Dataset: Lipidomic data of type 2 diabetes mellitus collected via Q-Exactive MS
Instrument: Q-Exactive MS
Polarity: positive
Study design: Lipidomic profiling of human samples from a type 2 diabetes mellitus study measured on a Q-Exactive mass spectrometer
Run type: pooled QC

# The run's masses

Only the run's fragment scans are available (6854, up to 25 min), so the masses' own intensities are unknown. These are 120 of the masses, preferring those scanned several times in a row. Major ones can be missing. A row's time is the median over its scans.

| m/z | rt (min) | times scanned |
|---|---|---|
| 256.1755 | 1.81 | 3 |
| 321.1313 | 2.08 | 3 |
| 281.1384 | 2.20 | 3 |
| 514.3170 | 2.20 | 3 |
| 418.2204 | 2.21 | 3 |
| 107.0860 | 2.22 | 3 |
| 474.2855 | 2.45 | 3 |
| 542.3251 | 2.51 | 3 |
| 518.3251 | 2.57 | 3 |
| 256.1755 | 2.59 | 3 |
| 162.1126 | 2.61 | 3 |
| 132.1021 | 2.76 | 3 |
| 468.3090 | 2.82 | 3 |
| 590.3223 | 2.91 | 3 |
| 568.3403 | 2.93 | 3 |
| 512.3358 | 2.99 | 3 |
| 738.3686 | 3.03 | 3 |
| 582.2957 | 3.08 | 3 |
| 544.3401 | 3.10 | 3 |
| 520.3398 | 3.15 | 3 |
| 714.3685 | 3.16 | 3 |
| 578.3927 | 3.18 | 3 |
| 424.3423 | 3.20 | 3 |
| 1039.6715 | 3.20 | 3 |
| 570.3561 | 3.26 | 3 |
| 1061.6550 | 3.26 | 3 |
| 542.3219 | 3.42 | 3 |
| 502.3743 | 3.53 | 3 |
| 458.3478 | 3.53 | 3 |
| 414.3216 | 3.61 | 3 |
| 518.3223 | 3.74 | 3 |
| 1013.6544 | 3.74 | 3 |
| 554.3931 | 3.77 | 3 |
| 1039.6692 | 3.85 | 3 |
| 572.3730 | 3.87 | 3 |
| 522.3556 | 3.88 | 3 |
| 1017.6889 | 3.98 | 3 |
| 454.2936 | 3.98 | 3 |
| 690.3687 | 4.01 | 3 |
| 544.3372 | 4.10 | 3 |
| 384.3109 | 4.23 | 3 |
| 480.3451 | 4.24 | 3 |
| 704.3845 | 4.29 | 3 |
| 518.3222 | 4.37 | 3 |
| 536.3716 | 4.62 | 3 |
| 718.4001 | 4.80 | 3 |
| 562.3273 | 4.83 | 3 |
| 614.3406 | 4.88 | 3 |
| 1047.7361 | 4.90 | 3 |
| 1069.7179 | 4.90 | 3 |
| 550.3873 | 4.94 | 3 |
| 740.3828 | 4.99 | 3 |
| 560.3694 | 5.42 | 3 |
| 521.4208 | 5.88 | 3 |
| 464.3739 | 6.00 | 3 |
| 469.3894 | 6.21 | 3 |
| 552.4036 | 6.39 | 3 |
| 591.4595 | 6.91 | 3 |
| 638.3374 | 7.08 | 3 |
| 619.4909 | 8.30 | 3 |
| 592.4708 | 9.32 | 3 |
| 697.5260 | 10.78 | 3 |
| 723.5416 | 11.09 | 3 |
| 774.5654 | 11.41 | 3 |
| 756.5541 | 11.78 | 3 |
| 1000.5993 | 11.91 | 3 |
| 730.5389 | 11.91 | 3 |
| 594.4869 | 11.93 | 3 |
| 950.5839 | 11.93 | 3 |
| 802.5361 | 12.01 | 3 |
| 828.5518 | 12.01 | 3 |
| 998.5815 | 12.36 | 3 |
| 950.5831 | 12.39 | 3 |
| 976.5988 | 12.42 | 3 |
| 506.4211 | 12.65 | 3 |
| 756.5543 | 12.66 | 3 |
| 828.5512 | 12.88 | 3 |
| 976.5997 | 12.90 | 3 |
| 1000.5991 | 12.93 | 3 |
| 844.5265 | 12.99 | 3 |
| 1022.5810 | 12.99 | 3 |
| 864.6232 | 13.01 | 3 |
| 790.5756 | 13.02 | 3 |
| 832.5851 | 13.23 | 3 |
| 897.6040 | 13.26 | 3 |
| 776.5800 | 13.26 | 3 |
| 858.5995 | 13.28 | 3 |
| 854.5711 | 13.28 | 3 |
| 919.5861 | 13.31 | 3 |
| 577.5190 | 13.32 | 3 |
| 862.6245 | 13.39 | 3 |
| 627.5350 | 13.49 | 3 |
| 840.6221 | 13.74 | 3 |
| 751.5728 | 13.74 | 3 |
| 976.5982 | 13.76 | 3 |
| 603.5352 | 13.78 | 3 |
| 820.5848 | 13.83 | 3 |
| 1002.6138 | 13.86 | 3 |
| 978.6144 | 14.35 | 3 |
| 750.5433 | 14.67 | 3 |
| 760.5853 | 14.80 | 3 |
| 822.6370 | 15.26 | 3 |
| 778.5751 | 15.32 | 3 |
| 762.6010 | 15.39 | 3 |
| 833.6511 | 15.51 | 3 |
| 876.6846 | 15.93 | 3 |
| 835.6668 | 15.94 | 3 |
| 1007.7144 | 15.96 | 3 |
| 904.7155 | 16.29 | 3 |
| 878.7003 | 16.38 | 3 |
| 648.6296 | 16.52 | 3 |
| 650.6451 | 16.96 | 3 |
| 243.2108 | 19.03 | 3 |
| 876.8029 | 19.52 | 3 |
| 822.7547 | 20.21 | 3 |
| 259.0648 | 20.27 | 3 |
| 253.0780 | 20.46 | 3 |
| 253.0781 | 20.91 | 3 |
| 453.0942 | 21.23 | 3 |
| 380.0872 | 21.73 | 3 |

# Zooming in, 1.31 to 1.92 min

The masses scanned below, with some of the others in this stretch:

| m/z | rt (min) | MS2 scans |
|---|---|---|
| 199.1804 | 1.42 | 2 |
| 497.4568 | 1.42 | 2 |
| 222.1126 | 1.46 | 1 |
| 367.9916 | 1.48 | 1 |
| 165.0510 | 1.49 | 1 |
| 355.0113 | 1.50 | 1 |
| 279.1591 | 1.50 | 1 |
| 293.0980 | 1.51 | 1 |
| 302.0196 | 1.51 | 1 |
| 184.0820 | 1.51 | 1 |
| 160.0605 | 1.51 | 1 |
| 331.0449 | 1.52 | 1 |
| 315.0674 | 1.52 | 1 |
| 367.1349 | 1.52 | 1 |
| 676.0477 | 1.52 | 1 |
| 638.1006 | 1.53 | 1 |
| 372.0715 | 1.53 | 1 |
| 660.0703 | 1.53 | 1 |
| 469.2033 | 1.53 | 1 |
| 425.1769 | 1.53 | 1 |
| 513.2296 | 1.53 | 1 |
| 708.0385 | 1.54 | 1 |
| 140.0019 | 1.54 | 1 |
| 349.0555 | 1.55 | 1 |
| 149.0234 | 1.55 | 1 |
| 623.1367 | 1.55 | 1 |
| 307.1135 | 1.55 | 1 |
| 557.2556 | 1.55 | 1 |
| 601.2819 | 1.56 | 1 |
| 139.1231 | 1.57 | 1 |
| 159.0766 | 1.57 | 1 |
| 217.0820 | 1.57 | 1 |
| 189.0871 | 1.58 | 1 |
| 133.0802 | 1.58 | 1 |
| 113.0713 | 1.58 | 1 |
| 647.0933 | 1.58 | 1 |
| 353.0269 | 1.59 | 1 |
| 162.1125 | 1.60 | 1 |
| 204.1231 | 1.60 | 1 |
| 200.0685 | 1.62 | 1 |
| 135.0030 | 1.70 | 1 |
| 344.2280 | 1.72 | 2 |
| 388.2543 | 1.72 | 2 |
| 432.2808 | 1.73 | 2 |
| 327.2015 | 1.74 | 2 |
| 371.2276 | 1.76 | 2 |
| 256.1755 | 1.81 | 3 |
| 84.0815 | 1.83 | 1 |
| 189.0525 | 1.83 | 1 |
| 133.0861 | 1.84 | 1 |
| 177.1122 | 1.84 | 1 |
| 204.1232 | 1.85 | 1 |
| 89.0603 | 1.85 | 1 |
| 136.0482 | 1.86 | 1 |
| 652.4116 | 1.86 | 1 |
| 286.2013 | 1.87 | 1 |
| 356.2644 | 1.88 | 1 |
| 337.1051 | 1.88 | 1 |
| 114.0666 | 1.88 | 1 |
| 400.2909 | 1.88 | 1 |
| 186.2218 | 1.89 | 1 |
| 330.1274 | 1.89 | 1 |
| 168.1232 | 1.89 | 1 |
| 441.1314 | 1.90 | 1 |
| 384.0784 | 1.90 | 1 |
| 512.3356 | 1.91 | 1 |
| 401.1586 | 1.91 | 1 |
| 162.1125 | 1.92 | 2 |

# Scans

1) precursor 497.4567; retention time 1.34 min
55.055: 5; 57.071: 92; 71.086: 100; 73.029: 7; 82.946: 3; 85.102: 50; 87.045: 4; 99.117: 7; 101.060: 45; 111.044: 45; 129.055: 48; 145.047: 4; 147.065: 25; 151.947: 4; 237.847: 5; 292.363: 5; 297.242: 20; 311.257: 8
Composition C31H61O4+; not identified further. Estimated probability 0.99.
Peak assignments: 55.055: C4H7+; 57.071: C4H9+; 71.086: C5H11+; 73.029: C3H5O2+; 85.102: C6H13+; 99.117: C7H15+; 101.060: C5H9O2+; 111.044: C6H7O2+; 129.055: C6H9O3+; 147.065: C6H11O4+

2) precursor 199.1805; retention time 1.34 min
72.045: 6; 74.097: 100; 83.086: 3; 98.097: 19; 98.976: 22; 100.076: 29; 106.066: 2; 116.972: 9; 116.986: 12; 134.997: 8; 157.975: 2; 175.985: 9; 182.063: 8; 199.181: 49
C11H23N2O+; most likely C11H22N2O as [M+H]+. No structure assigned. Estimated probability 0.96.
Peak assignments: 72.045: C3H6NO+ loss of C8H17N; 74.097: C4H12N+ loss of C7H11NO; 98.097: C6H12N+ loss of C5H11NO; 100.076: C5H10NO+ loss of C6H13N; 199.181: precursor
Chance of each structure for C11H22N2O [M+H]+: 3-cyclohexyl-1,1-diethylurea, CCN(CC)C(=O)NC1CCCCC1 0.13; none of these 0.87

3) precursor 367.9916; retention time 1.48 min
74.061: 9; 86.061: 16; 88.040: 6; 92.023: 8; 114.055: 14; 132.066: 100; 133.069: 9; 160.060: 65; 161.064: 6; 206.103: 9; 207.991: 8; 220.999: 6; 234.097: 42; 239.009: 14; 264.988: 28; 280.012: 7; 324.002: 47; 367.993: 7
Likely iron adduct ion: FeC9H14NO11+. This scan alone may not settle the call. Estimated probability 0.80.

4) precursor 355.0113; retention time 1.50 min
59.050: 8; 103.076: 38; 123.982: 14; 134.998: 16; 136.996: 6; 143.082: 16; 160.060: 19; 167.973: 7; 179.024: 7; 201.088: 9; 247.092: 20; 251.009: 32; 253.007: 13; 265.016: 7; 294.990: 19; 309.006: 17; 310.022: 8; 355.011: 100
Losses from the precursor: CH2O2 to 309.006, C2H4O2 to 294.990. By mass alone: 103.076 C5H11O2+.

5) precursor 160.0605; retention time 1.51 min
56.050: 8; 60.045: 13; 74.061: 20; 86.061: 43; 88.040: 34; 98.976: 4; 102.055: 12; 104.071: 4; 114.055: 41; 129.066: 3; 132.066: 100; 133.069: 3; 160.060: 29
Composition C6H10NO4+; not identified further. Estimated probability 1.00. Likely class: Carboxylic acids and derivatives.
Peak assignments: 56.050: C3H6N+ loss of C3H4O4; 60.045: C2H6NO+ loss of C4H4O3; 74.061: C3H8NO+ loss of C3H2O3; 86.061: C4H8NO+ loss of C2H2O3; 88.040: C3H6NO2+ loss of C3H4O2; 102.055: C4H8NO2+ loss of C2H2O2; 114.055: C5H8NO2+ loss of CH2O2; 132.066: C5H10NO3+ loss of CO; 160.060: precursor

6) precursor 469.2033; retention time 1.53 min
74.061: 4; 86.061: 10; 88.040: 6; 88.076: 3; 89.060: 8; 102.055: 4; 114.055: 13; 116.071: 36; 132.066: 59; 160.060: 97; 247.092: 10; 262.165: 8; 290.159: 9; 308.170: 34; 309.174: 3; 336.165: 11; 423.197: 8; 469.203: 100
C18H33N2O12+; most likely C18H32N2O12 as [M+H]+. No structure assigned. Estimated probability 0.91. Likely class: Carboxylic acids and derivatives.
Peak assignments: 74.061: C3H8NO+; 86.061: C4H8NO+; 88.040: C3H6NO2+; 89.060: C4H9O2+; 102.055: C4H8NO2+; 114.055: C5H8NO2+; 116.071: C5H10NO2+; 132.066: C5H10NO3+; 160.060: C6H10NO4+; 469.203: precursor
Chance of each structure for C18H32N2O12 [M+H]+: O=C(O)CN(CCN(CC(=O)O)CC(=O)OCCOCCOCCOCCO)CC(=O)O (in silico) 0.07; O=C(O)CN(CCOCCOCCOCCOCCN(CC(=O)O)CC(=O)O)CC(=O)O (in silico) 0.05; O=C(O)CN(CCN(CC(=O)OCCOCCO)CC(=O)OCCOCCO)CC(=O)O 0.04; none of these 0.84

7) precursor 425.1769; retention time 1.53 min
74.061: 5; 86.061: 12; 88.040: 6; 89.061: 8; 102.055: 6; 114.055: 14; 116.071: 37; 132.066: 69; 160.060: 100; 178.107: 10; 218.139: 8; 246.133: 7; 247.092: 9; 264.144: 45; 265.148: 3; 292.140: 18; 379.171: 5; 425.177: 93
C16H29N2O11+; most likely C16H28N2O11 as [M+H]+. No structure assigned. Estimated probability 0.95. Likely class: Carboxylic acids and derivatives.
Peak assignments: 74.061: C3H8NO+; 86.061: C4H8NO+; 88.040: C3H6NO2+; 89.061: C4H9O2+; 102.055: C4H8NO2+; 114.055: C5H8NO2+; 116.071: C5H10NO2+; 132.066: C5H10NO3+; 160.060: C6H10NO4+; 178.107: C7H16NO4+; 218.139: C10H20NO4+; 292.140: C12H22NO7+ loss of C4H7NO4; 425.177: precursor
Chance of each structure for C16H28N2O11 [M+H]+: O=C(O)CN(CCOCCOCCOCCN(CC(=O)O)CC(=O)O)CC(=O)O 0.46; O=C(O)CN(CCN(CC(=O)O)CC(=O)OCCOCCOCCO)CC(=O)O (in silico) 0.07; none of these 0.47

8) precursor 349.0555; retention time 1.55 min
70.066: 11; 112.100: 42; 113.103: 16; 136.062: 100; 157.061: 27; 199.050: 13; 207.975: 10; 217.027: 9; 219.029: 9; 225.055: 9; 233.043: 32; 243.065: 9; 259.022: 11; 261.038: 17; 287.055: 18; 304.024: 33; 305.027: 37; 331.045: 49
Losses from the precursor: H2O to 331.045. By mass alone: 136.062 C5H6N5+, 70.066 C4H8N+. Possible markers: 136.062 (protonated adenine).

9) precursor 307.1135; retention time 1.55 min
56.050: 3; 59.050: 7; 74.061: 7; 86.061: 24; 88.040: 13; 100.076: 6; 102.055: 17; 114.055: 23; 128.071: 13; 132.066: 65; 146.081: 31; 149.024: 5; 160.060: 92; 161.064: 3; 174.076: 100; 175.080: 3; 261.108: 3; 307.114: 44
C11H19N2O8+; most likely C11H18N2O8 as [M+H]+. No structure assigned. Estimated probability 1.00. Likely class: Carboxylic acids and derivatives.
Peak assignments: 59.050: C3H7O+; 74.061: C3H8NO+; 86.061: C4H8NO+; 88.040: C3H6NO2+; 100.076: C5H10NO+; 102.055: C4H8NO2+; 114.055: C5H8NO2+ loss of C6H11NO6; 128.071: C6H10NO2+ loss of C5H9NO6; 132.066: C5H10NO3+ loss of C6H9NO5; 146.081: C6H12NO3+ loss of C5H7NO5; 149.024: C8H5O3+; 160.060: C6H10NO4+ loss of C5H9NO4; 174.076: C7H12NO4+ loss of C4H7NO4; 307.114: precursor
Chance of each structure for C11H18N2O8 [M+H]+: CC(C(=O)O)N(CCN(CC(=O)O)CC(=O)O)CC(=O)O 0.14; COC(=O)CN(CCN(CC(=O)O)CC(=O)O)CC(=O)O (in silico) 0.04; CC(CN(CC(=O)O)CC(=O)O)N(CC(=O)O)CC(=O)O 0.03; none of these 0.79

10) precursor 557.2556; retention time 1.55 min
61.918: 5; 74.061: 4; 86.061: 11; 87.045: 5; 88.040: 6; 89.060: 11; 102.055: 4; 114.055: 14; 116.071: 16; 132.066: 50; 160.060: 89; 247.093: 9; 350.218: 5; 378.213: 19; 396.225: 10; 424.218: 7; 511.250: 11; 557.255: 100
C22H41N2O14+; most likely C22H40N2O14 as [M+H]+. No structure assigned. Estimated probability 0.91.
Peak assignments: 74.061: C3H8NO+; 86.061: C4H8NO+; 87.045: C4H7O2+; 88.040: C3H6NO2+; 89.060: C4H9O2+; 102.055: C4H8NO2+; 114.055: C5H8NO2+; 116.071: C5H10NO2+; 132.066: C5H10NO3+; 160.060: C6H10NO4+; 247.093: C9H15N2O6+; 350.218: C16H32NO7+; 378.213: C17H32NO8+ loss of C5H9NO6; 396.225: C17H34NO9+ loss of C5H7NO5; 557.255: precursor

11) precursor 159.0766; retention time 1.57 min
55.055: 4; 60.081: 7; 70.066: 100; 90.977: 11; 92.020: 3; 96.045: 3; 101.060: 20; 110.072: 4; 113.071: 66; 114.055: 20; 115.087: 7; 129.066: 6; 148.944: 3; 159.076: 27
Composition C6H11N2O3+; not identified further. Estimated probability 1.00. Likely class: Carboxylic acids and derivatives.
Peak assignments: 60.081: C3H10N+ loss of C3HNO3; 70.066: C4H8N+ loss of C2H3NO3; 101.060: C5H9O2+ loss of CH2N2O; 113.071: C5H9N2O+ loss of CH2O2; 114.055: C5H8NO2+ loss of CH3NO; 115.087: C5H11N2O+ loss of CO2; 129.066: C5H9N2O2+ loss of CH2O; 159.076: precursor

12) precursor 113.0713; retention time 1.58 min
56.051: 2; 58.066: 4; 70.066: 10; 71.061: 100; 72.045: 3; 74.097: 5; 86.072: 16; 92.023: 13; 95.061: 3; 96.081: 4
Best ion formula, uncertain: C5H9N2O+. Estimated probability 0.72.
Peak assignments: 58.066: C3H8N+ loss of C2HNO; 70.066: C4H8N+ loss of HNCO; 71.061: C3H7N2+ loss of C2H2O

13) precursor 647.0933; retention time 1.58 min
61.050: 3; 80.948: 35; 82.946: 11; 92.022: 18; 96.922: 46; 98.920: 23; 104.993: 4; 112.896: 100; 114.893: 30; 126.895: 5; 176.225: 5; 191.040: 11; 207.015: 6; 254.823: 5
Reads as inorganic or metal-containing ion. Estimated probability 0.65.

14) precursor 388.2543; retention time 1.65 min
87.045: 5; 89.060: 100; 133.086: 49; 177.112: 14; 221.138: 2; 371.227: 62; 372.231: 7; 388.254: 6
C16H34O9, seen as [M+NH4]+; assigned to Octaethylene glycol, OCCOCCOCCOCCOCCOCCOCCOCCO. Estimated probability 0.92. Likely class: Organooxygen compounds.
Peak assignments: 87.045: C4H7O2+; 89.060: C4H9O2+ (piece *CCOCCO); 133.086: C6H13O3+ (piece *CCOCCOCCO); 177.112: C8H17O4+ (piece *CCOCCOCCOCCO); 388.254: precursor
Chance of each structure for C16H34O9 [M+NH4]+: Octaethylene glycol, OCCOCCOCCOCCOCCOCCOCCOCCO 0.92; none of these 0.08

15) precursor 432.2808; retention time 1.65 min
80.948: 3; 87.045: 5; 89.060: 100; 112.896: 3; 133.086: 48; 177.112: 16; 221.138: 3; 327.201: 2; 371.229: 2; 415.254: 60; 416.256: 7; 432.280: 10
[M+NH4]+ of C18H38O10; best candidate, uncertain: Nonaethylene glycol, OCCOCCOCCOCCOCCOCCOCCOCCOCCO. Estimated probability 0.69. Likely class: Organooxygen compounds.
Peak assignments: 87.045: C4H7O2+; 89.060: C4H9O2+; 133.086: C6H13O3+; 177.112: C8H17O4+; 432.280: precursor
Chance of each structure for C18H38O10 [M+NH4]+: Nonaethylene glycol, OCCOCCOCCOCCOCCOCCOCCOCCOCCO 0.69; none of these 0.31

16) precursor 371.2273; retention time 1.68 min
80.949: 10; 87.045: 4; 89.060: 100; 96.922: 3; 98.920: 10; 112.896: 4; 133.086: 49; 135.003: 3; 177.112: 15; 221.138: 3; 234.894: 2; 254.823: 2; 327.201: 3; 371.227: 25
Appears at about the same time as scan 14, and the two masses fit one molecule, C16H34O9, as [M+NH4]+ there and [M+H]+ here. Likely Octaethylene glycol, OCCOCCOCCOCCOCCOCCOCCOCCO (C16H34O9, [M+H]+). Estimated probability 0.90. Likely class: Organooxygen compounds.
Peak assignments: 89.060: C4H9O2+ (piece *CCOCCO); 133.086: C6H13O3+ (piece *CCOCCOCCO); 177.112: C8H17O4+ (piece *CCOCCOCCOCCO); 371.227: precursor
Chance of each structure for C16H34O9 [M+H]+: Octaethylene glycol, OCCOCCOCCOCCOCCOCCOCCOCCO 0.90; none of these 0.10

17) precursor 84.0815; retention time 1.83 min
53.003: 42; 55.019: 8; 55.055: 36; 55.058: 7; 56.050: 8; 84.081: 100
Best ion formula, uncertain: C5H10N+.

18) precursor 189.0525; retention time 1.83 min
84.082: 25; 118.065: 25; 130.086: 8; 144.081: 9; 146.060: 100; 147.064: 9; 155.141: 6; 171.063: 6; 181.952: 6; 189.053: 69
Not annotated.

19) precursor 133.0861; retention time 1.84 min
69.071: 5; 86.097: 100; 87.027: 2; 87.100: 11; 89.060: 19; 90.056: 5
By mass alone: 89.060 C4H9O2+. Possible markers: 89.060 (polyethylene glycol unit).

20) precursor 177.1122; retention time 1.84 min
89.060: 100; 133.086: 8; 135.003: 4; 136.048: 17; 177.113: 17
Composition C8H17O4+; not identified further. Estimated probability 1.00.
Peak assignments: 89.060: C4H9O2+ loss of C4H8O2; 133.086: C6H13O3+ loss of C2H4O; 177.113: precursor

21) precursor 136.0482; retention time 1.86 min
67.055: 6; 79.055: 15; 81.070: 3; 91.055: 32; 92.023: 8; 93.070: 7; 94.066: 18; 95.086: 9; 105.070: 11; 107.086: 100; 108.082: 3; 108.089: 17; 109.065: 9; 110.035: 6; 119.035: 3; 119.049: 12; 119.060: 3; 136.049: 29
Best ion formula, uncertain: C4H7N3NaO+. This scan alone may not settle the call.

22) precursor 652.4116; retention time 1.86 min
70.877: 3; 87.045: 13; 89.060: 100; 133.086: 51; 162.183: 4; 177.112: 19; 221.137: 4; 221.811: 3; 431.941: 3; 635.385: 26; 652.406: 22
Likely HO-PEG14-OH, OCCOCCOCCOCCOCCOCCOCCOCCOCCOCCOCCOCCOCCOCCO (C28H58O15, [M+NH4]+). Estimated probability 0.84. Likely class: Organooxygen compounds.
Peak assignments: 87.045: C4H7O2+; 89.060: C4H9O2+ (piece *CCOCCO); 133.086: C6H13O3+ (piece *CCOCCOCCO); 177.112: C8H17O4+ (piece *CCOCCOCCOCCO); 652.406: precursor
Chance of each structure for C28H58O15 [M+NH4]+: HO-PEG14-OH, OCCOCCOCCOCCOCCOCCOCCOCCOCCOCCOCCOCCOCCOCCO 0.84; none of these 0.16

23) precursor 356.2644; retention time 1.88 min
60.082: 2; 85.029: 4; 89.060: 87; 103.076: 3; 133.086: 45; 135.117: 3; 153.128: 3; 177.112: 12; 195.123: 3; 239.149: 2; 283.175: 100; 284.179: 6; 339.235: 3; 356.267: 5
Composition C16H38NO7+; not identified further. Estimated probability 1.00. Likely class: Organooxygen compounds.
Peak assignments: 85.029: C4H5O2+; 89.060: C4H9O2+; 133.086: C6H13O3+; 177.112: C8H17O4+; 356.267: precursor

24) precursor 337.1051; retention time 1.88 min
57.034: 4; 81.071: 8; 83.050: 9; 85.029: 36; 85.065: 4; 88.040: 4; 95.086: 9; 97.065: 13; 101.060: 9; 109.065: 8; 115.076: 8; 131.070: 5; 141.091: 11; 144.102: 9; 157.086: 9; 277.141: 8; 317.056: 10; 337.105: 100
By mass alone: 157.086 C8H13O3+, 131.070 C6H11O3+, 115.076 C6H11O2+, 109.065 C7H9O+, 101.060 C5H9O2+, 97.065 C6H9O+, 95.086 C7H11+, 88.040 C3H6NO2+, 85.065 C5H9O+, 85.029 C4H5O2+, 83.050 C5H7O+, 81.071 C6H9+.

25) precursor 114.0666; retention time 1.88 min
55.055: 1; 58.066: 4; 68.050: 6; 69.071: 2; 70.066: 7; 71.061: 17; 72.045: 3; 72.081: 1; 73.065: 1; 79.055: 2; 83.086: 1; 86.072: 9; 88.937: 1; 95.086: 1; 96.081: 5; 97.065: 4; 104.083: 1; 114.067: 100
Composition C4H8N3O+; not identified further. Estimated probability 1.00.
Peak assignments: 58.066: C3H8N+ loss of CN2O; 71.061: C3H7N2+ loss of HNCO; 72.045: C3H6NO+ loss of CH2N2; 86.072: C3H8N3+ loss of CO; 114.067: precursor

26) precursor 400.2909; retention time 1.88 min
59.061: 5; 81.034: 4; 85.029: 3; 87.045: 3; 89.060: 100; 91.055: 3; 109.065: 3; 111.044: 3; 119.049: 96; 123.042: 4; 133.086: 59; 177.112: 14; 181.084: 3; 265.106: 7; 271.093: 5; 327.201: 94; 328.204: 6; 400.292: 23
[M+NH4]+ of C18H38O8; best candidate, uncertain: CC(C)(C)OCCOCCOCCOCCOCCOCCOCCO. Estimated probability 0.64.
Peak assignments: 89.060: C4H9O2+; 119.049: C8H7O+; 133.086: C6H13O3+; 177.112: C8H17O4+; 400.292: precursor
Chance of each structure for C18H38O8 [M+NH4]+: CC(C)(C)OCCOCCOCCOCCOCCOCCOCCO 0.64; CCC(C)OCCOCCOCCOCCOCCOCCOCCO 0.05; none of these 0.31

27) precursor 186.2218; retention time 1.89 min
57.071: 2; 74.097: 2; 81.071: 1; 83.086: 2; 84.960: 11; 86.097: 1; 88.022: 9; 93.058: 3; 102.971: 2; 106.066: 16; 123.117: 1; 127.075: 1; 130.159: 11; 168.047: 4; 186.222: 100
Composition C12H28N+; not identified further. This scan alone may not settle the call.

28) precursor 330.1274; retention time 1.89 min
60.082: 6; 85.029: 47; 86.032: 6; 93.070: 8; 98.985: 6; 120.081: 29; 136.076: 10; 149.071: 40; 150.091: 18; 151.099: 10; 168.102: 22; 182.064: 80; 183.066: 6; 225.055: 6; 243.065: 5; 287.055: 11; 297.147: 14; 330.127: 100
C17H19N3O2S, seen as [M+H]+; assigned to Ufiprazole, COc1ccc2nc(SCc3ncc(C)c(OC)c3C)[nH]c2c1. Estimated probability 0.97. Likely class: Benzimidazoles.
Peak assignments: 60.082: C3H10N+; 85.029: C4H5O2+; 93.070: C7H9+; 120.081: C8H10N+; 136.076: C8H10NO+ (piece *c1ncc(C)c(OC)c1C); 149.071: C8H9N2O+ (piece *c1nc2ccc(OC)cc2[nH]1); 150.091: C9H12NO+ (piece *Cc1ncc(C)c(OC)c1C); 151.099: C9H13NO+•; 168.102: C9H14NO2+ loss of C8H6N2S; 182.064: C9H12NOS+ (piece *SCc1ncc(C)c(OC)c1C); 330.127: precursor
Chance of each structure for C17H19N3O2S [M+H]+: Ufiprazole, COc1ccc2nc(SCc3ncc(C)c(OC)c3C)[nH]c2c1 0.97; none of these 0.03

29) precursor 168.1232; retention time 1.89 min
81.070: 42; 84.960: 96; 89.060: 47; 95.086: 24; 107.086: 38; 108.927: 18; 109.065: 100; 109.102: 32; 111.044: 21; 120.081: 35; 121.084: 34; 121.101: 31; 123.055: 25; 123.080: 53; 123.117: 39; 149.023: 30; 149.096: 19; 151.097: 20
Best ion formula, uncertain: C6H18NO4+. Another ion of the same compound would help confirm this. Some main peaks are unassigned, so the spectrum may be mixed.

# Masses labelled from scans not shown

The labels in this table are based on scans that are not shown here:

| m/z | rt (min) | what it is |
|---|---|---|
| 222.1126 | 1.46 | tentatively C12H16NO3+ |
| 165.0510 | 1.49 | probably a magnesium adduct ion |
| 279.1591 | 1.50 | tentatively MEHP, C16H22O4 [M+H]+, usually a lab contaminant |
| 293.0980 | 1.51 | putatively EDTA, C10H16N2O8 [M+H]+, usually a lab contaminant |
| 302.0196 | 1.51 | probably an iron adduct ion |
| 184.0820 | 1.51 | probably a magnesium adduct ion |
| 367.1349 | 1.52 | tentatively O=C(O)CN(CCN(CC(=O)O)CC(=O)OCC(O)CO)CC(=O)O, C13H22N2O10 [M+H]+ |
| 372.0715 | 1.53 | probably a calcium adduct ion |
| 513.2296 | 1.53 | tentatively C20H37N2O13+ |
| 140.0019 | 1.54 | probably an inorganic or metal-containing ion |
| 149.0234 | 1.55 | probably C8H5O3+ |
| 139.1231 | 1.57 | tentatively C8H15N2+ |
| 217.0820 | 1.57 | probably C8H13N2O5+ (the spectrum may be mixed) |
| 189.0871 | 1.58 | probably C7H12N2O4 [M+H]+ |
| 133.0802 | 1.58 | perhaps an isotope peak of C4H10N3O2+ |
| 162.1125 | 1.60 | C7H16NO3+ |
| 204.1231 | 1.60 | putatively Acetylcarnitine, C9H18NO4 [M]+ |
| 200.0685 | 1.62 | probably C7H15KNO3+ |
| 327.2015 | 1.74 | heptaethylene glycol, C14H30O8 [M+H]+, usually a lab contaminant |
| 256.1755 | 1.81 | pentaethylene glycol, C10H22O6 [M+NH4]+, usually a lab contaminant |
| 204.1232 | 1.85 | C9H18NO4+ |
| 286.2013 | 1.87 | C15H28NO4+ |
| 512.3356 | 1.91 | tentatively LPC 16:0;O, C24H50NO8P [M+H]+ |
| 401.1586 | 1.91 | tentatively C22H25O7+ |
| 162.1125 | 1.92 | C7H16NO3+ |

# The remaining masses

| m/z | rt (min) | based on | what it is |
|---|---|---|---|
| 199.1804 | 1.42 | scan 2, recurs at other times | probably C11H22N2O [M+H]+ (perhaps background, or a peak's tail) |
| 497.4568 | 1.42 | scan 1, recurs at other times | C31H61O4+ (perhaps background, or a peak's tail) |
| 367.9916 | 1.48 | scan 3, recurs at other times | probably an iron adduct ion (perhaps background, or a peak's tail) |
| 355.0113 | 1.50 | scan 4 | not assigned |
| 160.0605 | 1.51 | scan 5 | C6H10NO4+ |
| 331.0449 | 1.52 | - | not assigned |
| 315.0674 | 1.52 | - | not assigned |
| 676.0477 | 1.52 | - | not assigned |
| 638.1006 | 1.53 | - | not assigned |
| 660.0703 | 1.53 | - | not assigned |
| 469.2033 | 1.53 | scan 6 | probably C18H32N2O12 [M+H]+ |
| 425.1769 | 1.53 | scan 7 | probably C16H28N2O11 [M+H]+ |
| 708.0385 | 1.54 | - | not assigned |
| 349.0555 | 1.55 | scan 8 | not assigned |
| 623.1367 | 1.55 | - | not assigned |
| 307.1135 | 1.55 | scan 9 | probably C11H18N2O8 [M+H]+ |
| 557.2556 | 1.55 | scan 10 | probably C22H40N2O14 [M+H]+ |
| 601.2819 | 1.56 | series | likely an ethoxylated polymer, in a series with steps of C2H4O |
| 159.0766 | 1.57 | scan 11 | C6H11N2O3+ |
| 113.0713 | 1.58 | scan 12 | tentatively C5H9N2O+ |
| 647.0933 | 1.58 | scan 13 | probably an inorganic or metal-containing ion |
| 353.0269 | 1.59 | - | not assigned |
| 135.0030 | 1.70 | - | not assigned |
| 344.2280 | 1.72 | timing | probably [M+NH4]+ of the molecule that gives 327.2015 (heptaethylene glycol), usually a lab contaminant |
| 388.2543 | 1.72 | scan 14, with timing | probably [M+NH4]+ of the molecule that gives 371.2276 (likely Octaethylene glycol), usually a lab contaminant |
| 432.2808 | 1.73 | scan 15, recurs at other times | tentatively Nonaethylene glycol, C18H38O10 [M+NH4]+, usually a lab contaminant (perhaps background, or a peak's tail) |
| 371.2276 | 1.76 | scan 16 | likely Octaethylene glycol, C16H34O9 [M+H]+, usually a lab contaminant |
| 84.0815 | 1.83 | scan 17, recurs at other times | tentatively C5H10N+ (perhaps background, or a peak's tail) |
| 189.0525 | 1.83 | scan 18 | not assigned |
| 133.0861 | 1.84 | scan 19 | not assigned |
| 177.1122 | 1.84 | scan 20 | C8H17O4+ |
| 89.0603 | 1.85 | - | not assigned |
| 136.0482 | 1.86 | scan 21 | tentatively C4H7N3NaO+ |
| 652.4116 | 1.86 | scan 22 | likely HO-PEG14-OH, C28H58O15 [M+NH4]+, usually a lab contaminant |
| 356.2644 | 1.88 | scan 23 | C16H38NO7+ |
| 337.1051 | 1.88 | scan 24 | not assigned |
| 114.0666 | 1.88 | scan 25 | C4H8N3O+ |
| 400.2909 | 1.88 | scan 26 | tentatively CC(C)(C)OCCOCCOCCOCCOCCOCCOCCO, C18H38O8 [M+NH4]+, usually a lab contaminant |
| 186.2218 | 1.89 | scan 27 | probably C12H28N+ |
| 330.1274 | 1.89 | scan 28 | Ufiprazole, C17H19N3O2S [M+H]+ |
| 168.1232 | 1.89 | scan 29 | tentatively C6H18NO4+ (the spectrum may be mixed) |
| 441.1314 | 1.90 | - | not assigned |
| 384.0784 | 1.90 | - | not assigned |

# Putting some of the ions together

- At 1.74 min, 2 masses probably come from one molecule, heptaethylene glycol (C14H30O8), usually a lab contaminant: 327.2015 [M+H]+ and 344.2280 [M+NH4]+.
- At 1.76 min, 2 masses probably come from one molecule, likely Octaethylene glycol (C16H34O9), usually a lab contaminant: 371.2276 [M+H]+ and 388.2543 [M+NH4]+.